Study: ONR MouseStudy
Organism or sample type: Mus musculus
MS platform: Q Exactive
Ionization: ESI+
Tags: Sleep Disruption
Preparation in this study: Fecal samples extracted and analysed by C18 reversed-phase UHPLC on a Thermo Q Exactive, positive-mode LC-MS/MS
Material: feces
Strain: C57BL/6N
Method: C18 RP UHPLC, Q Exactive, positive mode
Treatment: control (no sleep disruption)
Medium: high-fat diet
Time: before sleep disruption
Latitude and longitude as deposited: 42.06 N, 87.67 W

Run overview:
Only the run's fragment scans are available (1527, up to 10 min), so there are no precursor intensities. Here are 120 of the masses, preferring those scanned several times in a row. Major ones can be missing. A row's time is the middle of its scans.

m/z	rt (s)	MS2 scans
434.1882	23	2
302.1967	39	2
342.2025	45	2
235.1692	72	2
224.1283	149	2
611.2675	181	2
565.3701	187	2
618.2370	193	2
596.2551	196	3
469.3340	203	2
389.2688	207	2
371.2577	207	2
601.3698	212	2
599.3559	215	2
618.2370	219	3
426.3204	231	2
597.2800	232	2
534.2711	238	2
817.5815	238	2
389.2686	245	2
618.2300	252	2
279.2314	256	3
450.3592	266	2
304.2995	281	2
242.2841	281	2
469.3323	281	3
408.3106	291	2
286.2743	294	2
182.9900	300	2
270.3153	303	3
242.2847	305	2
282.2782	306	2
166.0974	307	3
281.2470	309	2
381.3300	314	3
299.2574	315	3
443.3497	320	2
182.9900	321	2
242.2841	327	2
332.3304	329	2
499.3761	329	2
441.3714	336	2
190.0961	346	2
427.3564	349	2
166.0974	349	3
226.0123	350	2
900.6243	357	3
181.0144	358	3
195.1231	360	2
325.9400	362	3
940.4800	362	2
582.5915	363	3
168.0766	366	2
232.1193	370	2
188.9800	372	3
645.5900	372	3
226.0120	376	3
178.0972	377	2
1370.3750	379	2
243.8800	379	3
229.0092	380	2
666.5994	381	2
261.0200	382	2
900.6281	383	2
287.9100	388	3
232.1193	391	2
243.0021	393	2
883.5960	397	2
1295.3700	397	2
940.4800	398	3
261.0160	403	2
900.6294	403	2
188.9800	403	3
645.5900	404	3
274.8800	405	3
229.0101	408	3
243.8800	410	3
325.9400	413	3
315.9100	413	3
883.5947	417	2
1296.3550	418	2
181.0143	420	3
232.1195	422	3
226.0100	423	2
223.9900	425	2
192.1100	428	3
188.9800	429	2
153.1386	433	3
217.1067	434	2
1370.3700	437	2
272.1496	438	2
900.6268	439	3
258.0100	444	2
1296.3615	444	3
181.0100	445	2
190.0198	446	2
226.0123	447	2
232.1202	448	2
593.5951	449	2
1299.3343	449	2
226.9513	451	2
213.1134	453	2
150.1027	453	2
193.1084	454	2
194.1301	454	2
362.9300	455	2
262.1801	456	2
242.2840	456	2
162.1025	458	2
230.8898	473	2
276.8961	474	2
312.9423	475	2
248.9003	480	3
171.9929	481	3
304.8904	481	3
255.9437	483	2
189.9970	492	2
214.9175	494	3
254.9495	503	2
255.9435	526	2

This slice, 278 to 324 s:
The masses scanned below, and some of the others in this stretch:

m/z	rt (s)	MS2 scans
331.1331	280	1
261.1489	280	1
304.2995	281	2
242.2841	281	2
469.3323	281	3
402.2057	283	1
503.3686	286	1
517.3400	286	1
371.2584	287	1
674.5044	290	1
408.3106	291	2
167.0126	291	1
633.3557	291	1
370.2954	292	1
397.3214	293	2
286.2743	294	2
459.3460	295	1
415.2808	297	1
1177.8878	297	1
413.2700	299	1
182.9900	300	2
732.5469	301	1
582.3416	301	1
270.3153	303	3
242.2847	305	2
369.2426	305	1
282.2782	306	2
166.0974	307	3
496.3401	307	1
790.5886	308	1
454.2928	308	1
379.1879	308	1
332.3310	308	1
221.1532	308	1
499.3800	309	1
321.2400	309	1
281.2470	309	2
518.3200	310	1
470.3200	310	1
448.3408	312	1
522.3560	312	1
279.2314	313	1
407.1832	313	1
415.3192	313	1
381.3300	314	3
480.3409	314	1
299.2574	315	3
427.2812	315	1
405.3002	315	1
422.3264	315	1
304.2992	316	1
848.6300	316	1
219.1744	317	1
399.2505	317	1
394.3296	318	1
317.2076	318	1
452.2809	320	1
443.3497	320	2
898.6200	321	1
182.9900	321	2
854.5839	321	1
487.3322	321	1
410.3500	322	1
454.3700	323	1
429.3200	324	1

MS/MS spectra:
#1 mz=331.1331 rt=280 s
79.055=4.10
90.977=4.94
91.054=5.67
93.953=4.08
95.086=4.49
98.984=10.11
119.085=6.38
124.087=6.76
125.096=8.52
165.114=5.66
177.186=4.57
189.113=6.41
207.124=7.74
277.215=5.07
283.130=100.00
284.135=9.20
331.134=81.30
Losses from the precursor: CH4S to 283.130. Fragments with one fitting formula: 119.085 C9H11+, 91.054 C7H7+.

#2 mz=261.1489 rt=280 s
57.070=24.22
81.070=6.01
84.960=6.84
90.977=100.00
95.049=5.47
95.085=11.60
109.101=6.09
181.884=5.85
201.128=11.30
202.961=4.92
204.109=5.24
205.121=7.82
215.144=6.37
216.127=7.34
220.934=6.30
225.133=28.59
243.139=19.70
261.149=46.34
Likely formula C16H20O3 ([M+H]+, ion C16H21O3+).

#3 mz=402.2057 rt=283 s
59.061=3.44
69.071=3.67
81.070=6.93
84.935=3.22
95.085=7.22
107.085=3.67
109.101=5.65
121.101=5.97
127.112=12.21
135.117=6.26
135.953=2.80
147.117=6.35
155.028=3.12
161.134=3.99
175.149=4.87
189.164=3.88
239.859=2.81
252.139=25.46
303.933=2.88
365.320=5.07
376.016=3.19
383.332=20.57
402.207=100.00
Ion formula probably C21H33NNaO3S+. Another ion of the same compound would help confirm this. Estimated probability 0.72.
Peak assignments:
- 69.071: C5H9+
- 81.070: C6H9+
- 95.085: C7H11+
- 107.085: C8H11+
- 109.101: C8H13+
- 121.101: C9H13+
- 127.112: C8H15O+
- 135.117: C10H15+
- 147.117: C11H15+
- 161.134: C12H17+
- 175.149: C13H19+
- 189.164: C14H21+
- 252.139: C12H23NNaOS+
- 402.207: C21H33NNaO3S+ precursor

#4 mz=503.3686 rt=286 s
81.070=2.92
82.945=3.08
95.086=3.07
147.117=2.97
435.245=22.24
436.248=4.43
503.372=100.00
Fragments with one fitting formula: 147.117 C11H15+, 95.086 C7H11+, 81.070 C6H9+.

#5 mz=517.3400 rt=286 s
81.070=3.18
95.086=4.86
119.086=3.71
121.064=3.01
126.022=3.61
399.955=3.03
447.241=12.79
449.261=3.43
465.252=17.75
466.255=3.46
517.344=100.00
Fragments with one fitting formula: 119.086 C9H11+, 95.086 C7H11+, 81.070 C6H9+.

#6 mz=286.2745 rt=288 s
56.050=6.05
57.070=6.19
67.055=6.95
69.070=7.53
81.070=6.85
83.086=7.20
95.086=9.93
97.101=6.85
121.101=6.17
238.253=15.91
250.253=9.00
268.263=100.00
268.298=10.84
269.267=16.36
Likely formula C17H35NO2 ([M+H]+, ion C17H36NO2+). Estimated probability 0.96. Likely class: Organooxygen compounds.
Peak assignments:
- 56.050: C3H6N+
- 57.070: C4H9+
- 67.055: C5H7+
- 69.070: C5H9+
- 81.070: C6H9+
- 83.086: C6H11+
- 95.086: C7H11+
- 97.101: C7H13+
- 121.101: C9H13+
- 238.253: C16H32N+ loss of CH4O2
- 250.253: C17H32N+ loss of 2 H2O
- 268.263: C17H34NO+ loss of H2O

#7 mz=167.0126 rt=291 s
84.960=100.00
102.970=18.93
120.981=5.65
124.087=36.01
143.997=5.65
Likely calcium adduct ion: CaC5H7N2O2+. Estimated probability 0.89.

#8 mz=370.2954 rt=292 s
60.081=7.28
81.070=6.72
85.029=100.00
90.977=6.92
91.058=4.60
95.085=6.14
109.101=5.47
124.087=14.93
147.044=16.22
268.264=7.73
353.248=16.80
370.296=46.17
Likely formula C21H40NO4 ([M]+, ion C21H40NO4+). Estimated probability 0.75.
Peak assignments:
- 60.081: C3H10N+
- 81.070: C6H9+
- 85.029: C4H5O2+
- 95.085: C7H11+
- 109.101: C8H13+
- 147.044: C9H7O2+
- 268.264: C17H34NO+
- 370.296: C21H40NO4+ precursor

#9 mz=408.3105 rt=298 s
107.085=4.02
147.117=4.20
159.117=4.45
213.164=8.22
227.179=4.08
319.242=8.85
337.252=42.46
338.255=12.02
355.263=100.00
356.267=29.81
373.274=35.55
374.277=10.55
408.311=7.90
Tentatively 7alpha-hydroxy-3-oxo-5beta-cholan-24-oate, CC(CCC(=O)O)C1CCC2C3C(O)CC4CC(=O)CCC4(C)C3CCC12C or a related isomer (C24H38O4, [M+NH4]+). Estimated probability 0.68. Likely class: Steroids and steroid derivatives.
Peak assignments:
- 107.085: C8H11+
- 147.117: C11H15+
- 159.117: C12H15+
- 213.164: C16H21+
- 319.242: C24H31+
- 337.252: C24H33O+
- 355.263: C24H35O2+ loss of 2 H2O + NH3
- 373.274: C24H37O3+ loss of H2O + NH3
- 408.311: C24H42NO4+ precursor
Chance of each structure for C24H38O4 [M+NH4]+:
- 7alpha-hydroxy-3-oxo-5beta-cholan-24-oate, CC(CCC(=O)O)C1CCC2C3C(O)CC4CC(=O)CCC4(C)C3CCC12C: 41%
- 12alpha-hydroxy-3-oxo-5beta-cholan-24-oate, CC(CCC(=O)O)C1CCC2C3CCC4CC(=O)CCC4(C)C3CC(O)C12C: 24%
- 3beta-Hydroxy-11-oxo-5beta-cholan-24-oic Acid, CC(CCC(=O)O)C1CCC2C3CCC4CC(O)CCC4(C)C3C(=O)CC12C: 6%
- CC(CCC(=O)O)C1CCC2C3CC(=O)C4CC(O)CCC4(C)C3CCC12C: 5%
- something else: 24%

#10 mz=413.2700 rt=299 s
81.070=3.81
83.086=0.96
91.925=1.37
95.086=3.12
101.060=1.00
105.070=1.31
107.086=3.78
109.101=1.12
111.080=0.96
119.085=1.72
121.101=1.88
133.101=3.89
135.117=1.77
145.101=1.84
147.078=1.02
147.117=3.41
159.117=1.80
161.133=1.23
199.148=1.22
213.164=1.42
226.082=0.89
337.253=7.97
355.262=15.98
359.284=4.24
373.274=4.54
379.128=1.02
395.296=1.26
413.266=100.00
Fragments with one fitting formula: 161.133 C12H17+, 159.117 C12H15+, 147.117 C11H15+, 145.101 C11H13+, 135.117 C10H15+, 133.101 C10H13+, 121.101 C9H13+, 119.085 C9H11+, 109.101 C8H13+, 107.086 C8H11+, 105.070 C8H9+, 95.086 C7H11+, 83.086 C6H11+, 81.070 C6H9+. Candidate ion formulas, none certain: C26H37O4+ 0.34.

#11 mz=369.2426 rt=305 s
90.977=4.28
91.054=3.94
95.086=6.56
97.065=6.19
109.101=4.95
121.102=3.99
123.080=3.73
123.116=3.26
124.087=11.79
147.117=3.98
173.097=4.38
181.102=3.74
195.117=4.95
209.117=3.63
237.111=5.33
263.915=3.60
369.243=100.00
Ion formula probably C24H33O3+. Estimated probability 0.56.
Peak assignments:
- 91.054: C7H7+
- 95.086: C7H11+
- 97.065: C6H9O+
- 109.101: C8H13+
- 121.102: C9H13+
- 123.080: C8H11O+
- 123.116: C9H15+
- 147.117: C11H15+
- 173.097: C12H13O+
- 181.102: C14H13+
- 195.117: C15H15+
- 209.117: C12H17O3+
- 369.243: C24H33O3+ precursor
Chance of each structure:
- CC1CC2C(CCC3(C)C2C2CC2C32CCC(=O)O2)C2(C)CCC(=O)C=C12 as [M+H]+: 14%
- Medroxyprogesterone acetate, CC(=O)OC1(C(C)=O)CCC2C3CC(C)C4=CC(=O)CCC4(C)C3CCC21C as [M+H-H2O]+: 5%
- something else: 81%

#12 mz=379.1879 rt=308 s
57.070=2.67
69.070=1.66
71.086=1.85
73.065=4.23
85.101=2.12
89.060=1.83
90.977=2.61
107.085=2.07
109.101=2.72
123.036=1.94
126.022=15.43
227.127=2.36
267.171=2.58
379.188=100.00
Candidate ion formulas, none certain: C17H32O7P+ 0.55. The first would be C17H31O7P as [M+H]+. Under C17H32O7P+: assigned ions: 267.171 C12H28O4P+, 227.127 C12H19O4+, 109.101 C8H13+, 107.085 C8H11+, 89.060 C4H9O2+, 85.101 C6H13+, 73.065 C4H9O+, 71.086 C5H11+, 69.070 C5H9+, 57.070 C4H9+.

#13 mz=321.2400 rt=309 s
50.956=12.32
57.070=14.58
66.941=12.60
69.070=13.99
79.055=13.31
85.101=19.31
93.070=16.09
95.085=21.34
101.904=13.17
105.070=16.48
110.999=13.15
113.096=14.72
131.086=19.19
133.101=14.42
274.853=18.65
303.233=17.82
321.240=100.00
Ion formula probably C20H33O3+. This scan alone may not settle the call. Estimated probability 0.60.
Peak assignments:
- 57.070: C4H9+
- 69.070: C5H9+
- 79.055: C6H7+
- 85.101: C6H13+
- 93.070: C7H9+
- 95.085: C7H11+
- 105.070: C8H9+
- 113.096: C7H13O+
- 131.086: C10H11+
- 133.101: C10H13+
- 303.233: C20H31O2+ loss of H2O
- 321.240: C20H33O3+ precursor

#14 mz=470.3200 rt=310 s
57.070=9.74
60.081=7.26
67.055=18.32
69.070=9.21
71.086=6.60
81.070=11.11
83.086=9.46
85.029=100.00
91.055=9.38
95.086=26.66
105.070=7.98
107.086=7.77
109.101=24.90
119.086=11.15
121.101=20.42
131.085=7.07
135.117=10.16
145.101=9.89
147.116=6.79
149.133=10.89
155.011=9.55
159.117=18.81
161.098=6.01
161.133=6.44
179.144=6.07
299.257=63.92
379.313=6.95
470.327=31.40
Tentatively the lipid CAR 20:4 (C27H45NO4, [M+Na]+). Another ion of the same compound would help confirm this. Estimated probability 0.63.
Peak assignments:
- 57.070: C4H9+
- 60.081: C3H10N+
- 67.055: C5H7+
- 69.070: C5H9+
- 71.086: C5H11+
- 81.070: C6H9+
- 83.086: C6H11+
- 85.029: C4H5O2+
- 91.055: C7H7+
- 95.086: C7H11+
- 105.070: C8H9+
- 107.086: C8H11+
- 109.101: C8H13+
- 119.086: C9H11+
- 121.101: C9H13+
- 131.085: C10H11+
- 135.117: C10H15+
- 145.101: C11H13+
- 147.116: C11H15+
- 149.133: C11H17+
- 159.117: C12H15+
- 161.133: C12H17+
- 179.144: C12H19O+
- 299.257: C18H35O3+
- 470.327: C27H45NNaO4+ precursor

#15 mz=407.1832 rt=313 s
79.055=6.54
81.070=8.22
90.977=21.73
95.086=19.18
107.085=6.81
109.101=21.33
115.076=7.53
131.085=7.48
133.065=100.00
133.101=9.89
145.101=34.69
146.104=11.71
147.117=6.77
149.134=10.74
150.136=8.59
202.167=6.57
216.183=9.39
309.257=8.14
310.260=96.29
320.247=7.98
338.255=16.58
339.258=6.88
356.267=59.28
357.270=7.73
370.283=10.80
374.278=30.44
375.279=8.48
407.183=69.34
Fragments with one fitting formula: 149.134 C11H17+, 147.117 C11H15+, 145.101 C11H13+, 133.101 C10H13+, 131.085 C10H11+, 109.101 C8H13+, 107.085 C8H11+, 95.086 C7H11+, 81.070 C6H9+, 79.055 C6H7+.

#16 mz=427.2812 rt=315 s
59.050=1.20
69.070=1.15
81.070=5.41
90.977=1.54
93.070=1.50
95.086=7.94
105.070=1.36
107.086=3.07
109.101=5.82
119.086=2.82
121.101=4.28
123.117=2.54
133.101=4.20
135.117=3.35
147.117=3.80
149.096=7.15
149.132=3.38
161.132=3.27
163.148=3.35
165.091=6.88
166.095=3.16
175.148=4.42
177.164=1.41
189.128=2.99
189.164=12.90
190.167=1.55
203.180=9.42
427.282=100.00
Likely formula C25H40O4 ([M+Na]+, ion C25H40NaO4+). Another ion of the same compound would help confirm this. Estimated probability 0.76.
Peak assignments:
- 59.050: C3H7O+
- 69.070: C5H9+
- 81.070: C6H9+
- 93.070: C7H9+
- 95.086: C7H11+
- 105.070: C8H9+
- 107.086: C8H11+
- 109.101: C8H13+
- 119.086: C9H11+
- 121.101: C9H13+
- 123.117: C9H15+
- 133.101: C10H13+
- 135.117: C10H15+
- 147.117: C11H15+
- 149.096: C10H13O+
- 149.132: C11H17+
- 161.132: C12H17+
- 163.148: C12H19+
- 165.091: C10H13O2+
- 175.148: C13H19+
- 177.164: C13H21+
- 189.128: C13H17O+
- 189.164: C14H21+
- 203.180: C15H23+
- 427.282: C25H40NaO4+ precursor

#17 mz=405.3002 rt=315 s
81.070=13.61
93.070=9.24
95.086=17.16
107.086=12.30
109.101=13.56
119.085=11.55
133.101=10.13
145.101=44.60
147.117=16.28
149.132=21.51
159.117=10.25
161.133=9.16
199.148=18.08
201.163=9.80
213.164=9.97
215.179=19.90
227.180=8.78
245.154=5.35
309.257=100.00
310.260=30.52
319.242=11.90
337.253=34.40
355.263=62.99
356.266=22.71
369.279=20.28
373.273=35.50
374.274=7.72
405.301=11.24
Elutes with scan 16, and together they fit one molecule, C25H40O4, as [M+Na]+ there and [M+H]+ here. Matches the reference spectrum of methyl (3alpha)-3-hydroxy-12-oxocholan-24-oate. Formula C25H40O4, ion [M+H]+, structure C12CC(=O)C3(C)C(C(C)CCC(=O)OC)CCC3C1CCC1CC(O)CCC12C. Stereochemistry is not determined.
Peak assignments:
- 81.070: C6H9+
- 93.070: C7H9+
- 95.086: C7H11+
- 107.086: C8H11+
- 109.101: C8H13+
- 119.085: C9H11+
- 133.101: C10H13+
- 145.101: C11H13+
- 147.117: C11H15+
- 149.132: C11H17+
- 159.117: C12H15+
- 161.133: C12H17+
- 199.148: C15H19+
- 201.163: C15H21+
- 213.164: C16H21+
- 215.179: C16H23+
- 227.180: C17H23+
- 245.154: C16H21O2+
- 309.257: C23H33+
- 319.242: C24H31+
- 337.253: C24H33O+
- 355.263: C24H35O2+
- 369.279: C25H37O2+ loss of 2 H2O
- 373.273: C24H37O3+ loss of CH4O
- 405.301: C25H41O4+ precursor

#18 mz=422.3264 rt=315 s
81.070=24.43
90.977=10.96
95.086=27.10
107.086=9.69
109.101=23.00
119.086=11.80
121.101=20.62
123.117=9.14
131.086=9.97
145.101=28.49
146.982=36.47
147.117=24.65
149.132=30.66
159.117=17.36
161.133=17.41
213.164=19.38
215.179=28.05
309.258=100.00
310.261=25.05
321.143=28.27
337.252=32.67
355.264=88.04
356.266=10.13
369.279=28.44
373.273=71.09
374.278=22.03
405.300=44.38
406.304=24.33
Elutes with scan 17, and together they fit one molecule, C25H40O4, as [M+H]+ there and [M+NH4]+ here. Likely methyl (3alpha)-3-hydroxy-12-oxocholan-24-oate, COC(=O)CCC(C)C1CCC2C3CCC4CC(O)CCC4(C)C3CC(=O)C12C or a close isomer (C25H40O4, [M+NH4]+). Estimated probability 0.89.
Peak assignments:
- 81.070: C6H9+
- 95.086: C7H11+
- 107.086: C8H11+
- 109.101: C8H13+
- 119.086: C9H11+
- 121.101: C9H13+
- 123.117: C9H15+
- 131.086: C10H11+
- 145.101: C11H13+
- 147.117: C11H15+
- 149.132: C11H17+
- 159.117: C12H15+
- 161.133: C12H17+
- 213.164: C16H21+
- 215.179: C16H23+
- 309.258: C23H33+
- 337.252: C24H33O+
- 355.264: C24H35O2+
- 369.279: C25H37O2+ loss of 2 H2O + NH3
- 373.273: C24H37O3+
- 405.300: C25H41O4+ loss of NH3
Chance of each structure for C25H40O4 [M+NH4]+:
- methyl (3alpha)-3-hydroxy-12-oxocholan-24-oate, COC(=O)CCC(C)C1CCC2C3CCC4CC(O)CCC4(C)C3CC(=O)C12C: 35%
- COC1CCC2(C)C(CCC3C2CC(=O)C2(C)C(C(C)CCC(=O)O)CCC32)C1: 9%
- COC(=O)CCC(C)C1CCC2C3CCC4CCCCC4(C)C3C(O)C(=O)C12C: 3%
- something else: 53%

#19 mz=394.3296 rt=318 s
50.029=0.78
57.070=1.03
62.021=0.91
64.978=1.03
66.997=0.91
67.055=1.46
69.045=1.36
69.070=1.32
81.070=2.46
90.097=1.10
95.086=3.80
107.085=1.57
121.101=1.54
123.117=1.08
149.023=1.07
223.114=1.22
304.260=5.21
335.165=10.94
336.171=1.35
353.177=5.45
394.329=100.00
The ion is C22H45NNaO3+. Another ion of the same compound would help confirm this.

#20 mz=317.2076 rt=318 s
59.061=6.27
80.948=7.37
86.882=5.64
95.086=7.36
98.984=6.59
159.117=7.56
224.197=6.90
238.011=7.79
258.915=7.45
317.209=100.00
The ion is C18H30NaO3+. Another ion of the same compound would help confirm this.

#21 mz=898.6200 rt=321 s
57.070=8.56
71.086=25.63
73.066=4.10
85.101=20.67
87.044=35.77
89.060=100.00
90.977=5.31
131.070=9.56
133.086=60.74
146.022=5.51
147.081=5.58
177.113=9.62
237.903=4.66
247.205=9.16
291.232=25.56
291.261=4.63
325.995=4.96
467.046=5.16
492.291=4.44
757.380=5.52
Fragments with one fitting formula: 89.060 C4H9O2+, 87.044 C4H7O2+, 85.101 C6H13+, 71.086 C5H11+, 57.070 C4H9+.

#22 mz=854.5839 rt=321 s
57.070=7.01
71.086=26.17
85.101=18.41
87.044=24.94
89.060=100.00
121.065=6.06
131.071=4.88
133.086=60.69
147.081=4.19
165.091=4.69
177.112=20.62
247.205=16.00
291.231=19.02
Tentatively CCCCCCCCCc1ccc(OCCOCCOCCOCCOCCOCCOCCOCCOCCOCCOCCOCCOCCOCCO)cc1 or a related isomer (C43H80O15, [M+NH4]+). Estimated probability 0.52.
Peak assignments:
- 57.070: C4H9+
- 71.086: C5H11+
- 85.101: C6H13+
- 87.044: C4H7O2+
- 89.060: C4H9O2+
- 121.065: C8H9O+
- 131.071: C6H11O3+
- 133.086: C6H13O3+
- 147.081: C10H11O+
- 165.091: C10H13O2+
- 177.112: C8H17O4+
- 247.205: C17H27O+
- 291.231: C19H31O2+
Chance of each structure for C43H80O15 [M+NH4]+:
- CCCCCCCCCc1ccc(OCCOCCOCCOCCOCCOCCOCCOCCOCCOCCOCCOCCOCCOCCO)cc1: 33%
- CCC(C)CCC(CC)c1ccc(OCCOCCOCCOCCOCCOCCOCCOCCOCCOCCOCCOCCOCCOCCO)cc1: 6%
- CCCCCCC(C)(C)c1ccc(OCCOCCOCCOCCOCCOCCOCCOCCOCCOCCOCCOCCOCCOCCO)cc1: 4%
- something else: 57%

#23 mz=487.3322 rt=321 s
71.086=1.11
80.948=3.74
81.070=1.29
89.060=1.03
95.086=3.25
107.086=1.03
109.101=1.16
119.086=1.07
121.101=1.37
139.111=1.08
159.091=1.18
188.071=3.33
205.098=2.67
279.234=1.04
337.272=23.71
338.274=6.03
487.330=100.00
Fragments with one fitting formula: 121.101 C9H13+, 95.086 C7H11+, 81.070 C6H9+.

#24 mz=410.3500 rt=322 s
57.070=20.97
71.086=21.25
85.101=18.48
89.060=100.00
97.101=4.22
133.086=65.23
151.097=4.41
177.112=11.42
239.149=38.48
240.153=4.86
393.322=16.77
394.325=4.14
Tentatively 2-[2-[2-[2-(2-undecoxyethoxy)ethoxy]ethoxy]ethoxy]ethanol, CCCCCCCCCCCOCCOCCOCCOCCOCCO or a related isomer (C21H44O6, [M+NH4]+). Estimated probability 0.56. Likely class: Organooxygen compounds.
Peak assignments:
- 57.070: C4H9+
- 71.086: C5H11+
- 85.101: C6H13+
- 97.101: C7H13+
- 151.097: C6H15O4+
- 239.149: C10H23O6+
- 393.322: C21H45O6+ loss of NH3

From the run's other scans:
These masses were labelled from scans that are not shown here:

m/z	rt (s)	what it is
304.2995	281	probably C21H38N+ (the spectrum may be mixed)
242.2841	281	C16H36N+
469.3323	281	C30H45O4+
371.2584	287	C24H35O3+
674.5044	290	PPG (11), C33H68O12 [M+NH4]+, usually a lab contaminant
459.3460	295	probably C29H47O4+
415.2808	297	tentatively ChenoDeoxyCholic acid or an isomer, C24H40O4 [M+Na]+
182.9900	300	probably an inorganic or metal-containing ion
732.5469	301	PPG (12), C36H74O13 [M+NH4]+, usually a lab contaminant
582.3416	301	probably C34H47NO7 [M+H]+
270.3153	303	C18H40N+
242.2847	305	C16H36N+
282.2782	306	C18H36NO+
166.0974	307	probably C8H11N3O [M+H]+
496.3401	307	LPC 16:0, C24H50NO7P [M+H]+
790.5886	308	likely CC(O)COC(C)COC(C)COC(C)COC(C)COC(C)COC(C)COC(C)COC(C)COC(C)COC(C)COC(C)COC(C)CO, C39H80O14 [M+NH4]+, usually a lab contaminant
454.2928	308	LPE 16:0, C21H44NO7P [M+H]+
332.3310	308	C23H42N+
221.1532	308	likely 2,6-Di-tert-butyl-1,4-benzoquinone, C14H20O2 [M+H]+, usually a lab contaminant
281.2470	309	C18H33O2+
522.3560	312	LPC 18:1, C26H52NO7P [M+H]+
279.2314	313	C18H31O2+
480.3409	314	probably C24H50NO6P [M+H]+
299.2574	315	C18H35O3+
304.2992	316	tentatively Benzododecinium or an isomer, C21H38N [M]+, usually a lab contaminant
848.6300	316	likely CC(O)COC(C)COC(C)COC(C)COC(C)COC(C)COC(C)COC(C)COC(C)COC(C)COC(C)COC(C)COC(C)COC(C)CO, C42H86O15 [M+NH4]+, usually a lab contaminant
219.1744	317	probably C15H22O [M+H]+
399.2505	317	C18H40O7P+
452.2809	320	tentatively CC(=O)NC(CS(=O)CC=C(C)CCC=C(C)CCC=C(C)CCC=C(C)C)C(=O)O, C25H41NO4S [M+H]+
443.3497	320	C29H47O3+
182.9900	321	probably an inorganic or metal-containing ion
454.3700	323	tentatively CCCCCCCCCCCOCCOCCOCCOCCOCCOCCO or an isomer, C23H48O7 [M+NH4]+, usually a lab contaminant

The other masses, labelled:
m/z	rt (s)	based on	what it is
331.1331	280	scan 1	unassigned
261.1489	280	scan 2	probably C16H20O3 [M+H]+
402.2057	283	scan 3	tentatively C21H33NNaO3S+
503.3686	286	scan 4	unassigned
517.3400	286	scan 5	unassigned
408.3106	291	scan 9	tentatively 7alpha-hydroxy-3-oxo-5beta-cholan-24-oate or an isomer, C24H38O4 [M+NH4]+
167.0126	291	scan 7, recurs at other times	probably a calcium adduct ion (perhaps background, or a peak's tail)
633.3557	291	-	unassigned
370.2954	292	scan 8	probably C21H40NO4 [M]+
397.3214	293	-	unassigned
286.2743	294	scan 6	probably C17H35NO2 [M+H]+
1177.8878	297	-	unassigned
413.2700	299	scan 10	unassigned
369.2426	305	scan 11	tentatively C24H33O3+
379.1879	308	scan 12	unassigned
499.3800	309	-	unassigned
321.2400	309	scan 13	tentatively C20H33O3+
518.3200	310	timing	probably [M+Na]+ of the molecule that gives 496.3401 (LPC 16:0)
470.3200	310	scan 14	tentatively CAR 20:4, C27H45NO4 [M+Na]+
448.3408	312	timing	probably [M+H]+ of the molecule that gives 470.3200 (tentatively CAR 20:4)
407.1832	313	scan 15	unassigned
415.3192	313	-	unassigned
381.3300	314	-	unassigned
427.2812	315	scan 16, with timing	probably [M+Na]+ of the molecule that gives 405.3002 (C25H40O4)
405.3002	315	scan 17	putatively methyl (3alpha)-3-hydroxy-12-oxocholan-24-oate, C25H40O4 [M+H]+
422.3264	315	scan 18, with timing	probably [M+NH4]+ of the molecule that gives 405.3002 (C25H40O4)
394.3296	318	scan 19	probably C22H45NNaO3+
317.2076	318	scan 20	probably C18H30NaO3+
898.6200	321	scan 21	unassigned
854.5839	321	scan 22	tentatively CCCCCCCCCc1ccc(OCCOCCOCCOCCOCCOCCOCCOCCOCCOCCOCCOCCOCCOCCO)cc1 or an isomer, C43H80O15 [M+NH4]+, usually a lab contaminant
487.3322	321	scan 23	unassigned
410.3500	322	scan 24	tentatively 2-[2-[2-[2-(2-undecoxyethoxy)ethoxy]ethoxy]ethoxy]ethanol or an isomer, C21H44O6 [M+NH4]+, usually a lab contaminant
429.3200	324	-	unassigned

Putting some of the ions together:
- At 307 s, 2 masses probably come from one molecule, LPC 16:0 (C24H50NO7P): 496.3401 [M+H]+ and 518.3200 [M+Na]+.
- At 310 s, 2 masses probably come from one molecule, tentatively CAR 20:4 (C27H45NO4): 470.3200 [M+Na]+ and 448.3408 [M+H]+.
- At 315 s, 3 masses probably come from one molecule, putatively methyl (3alpha)-3-hydroxy-12-oxocholan-24-oate (C25H40O4): 405.3002 [M+H]+, 427.2812 [M+Na]+ and 422.3264 [M+NH4]+.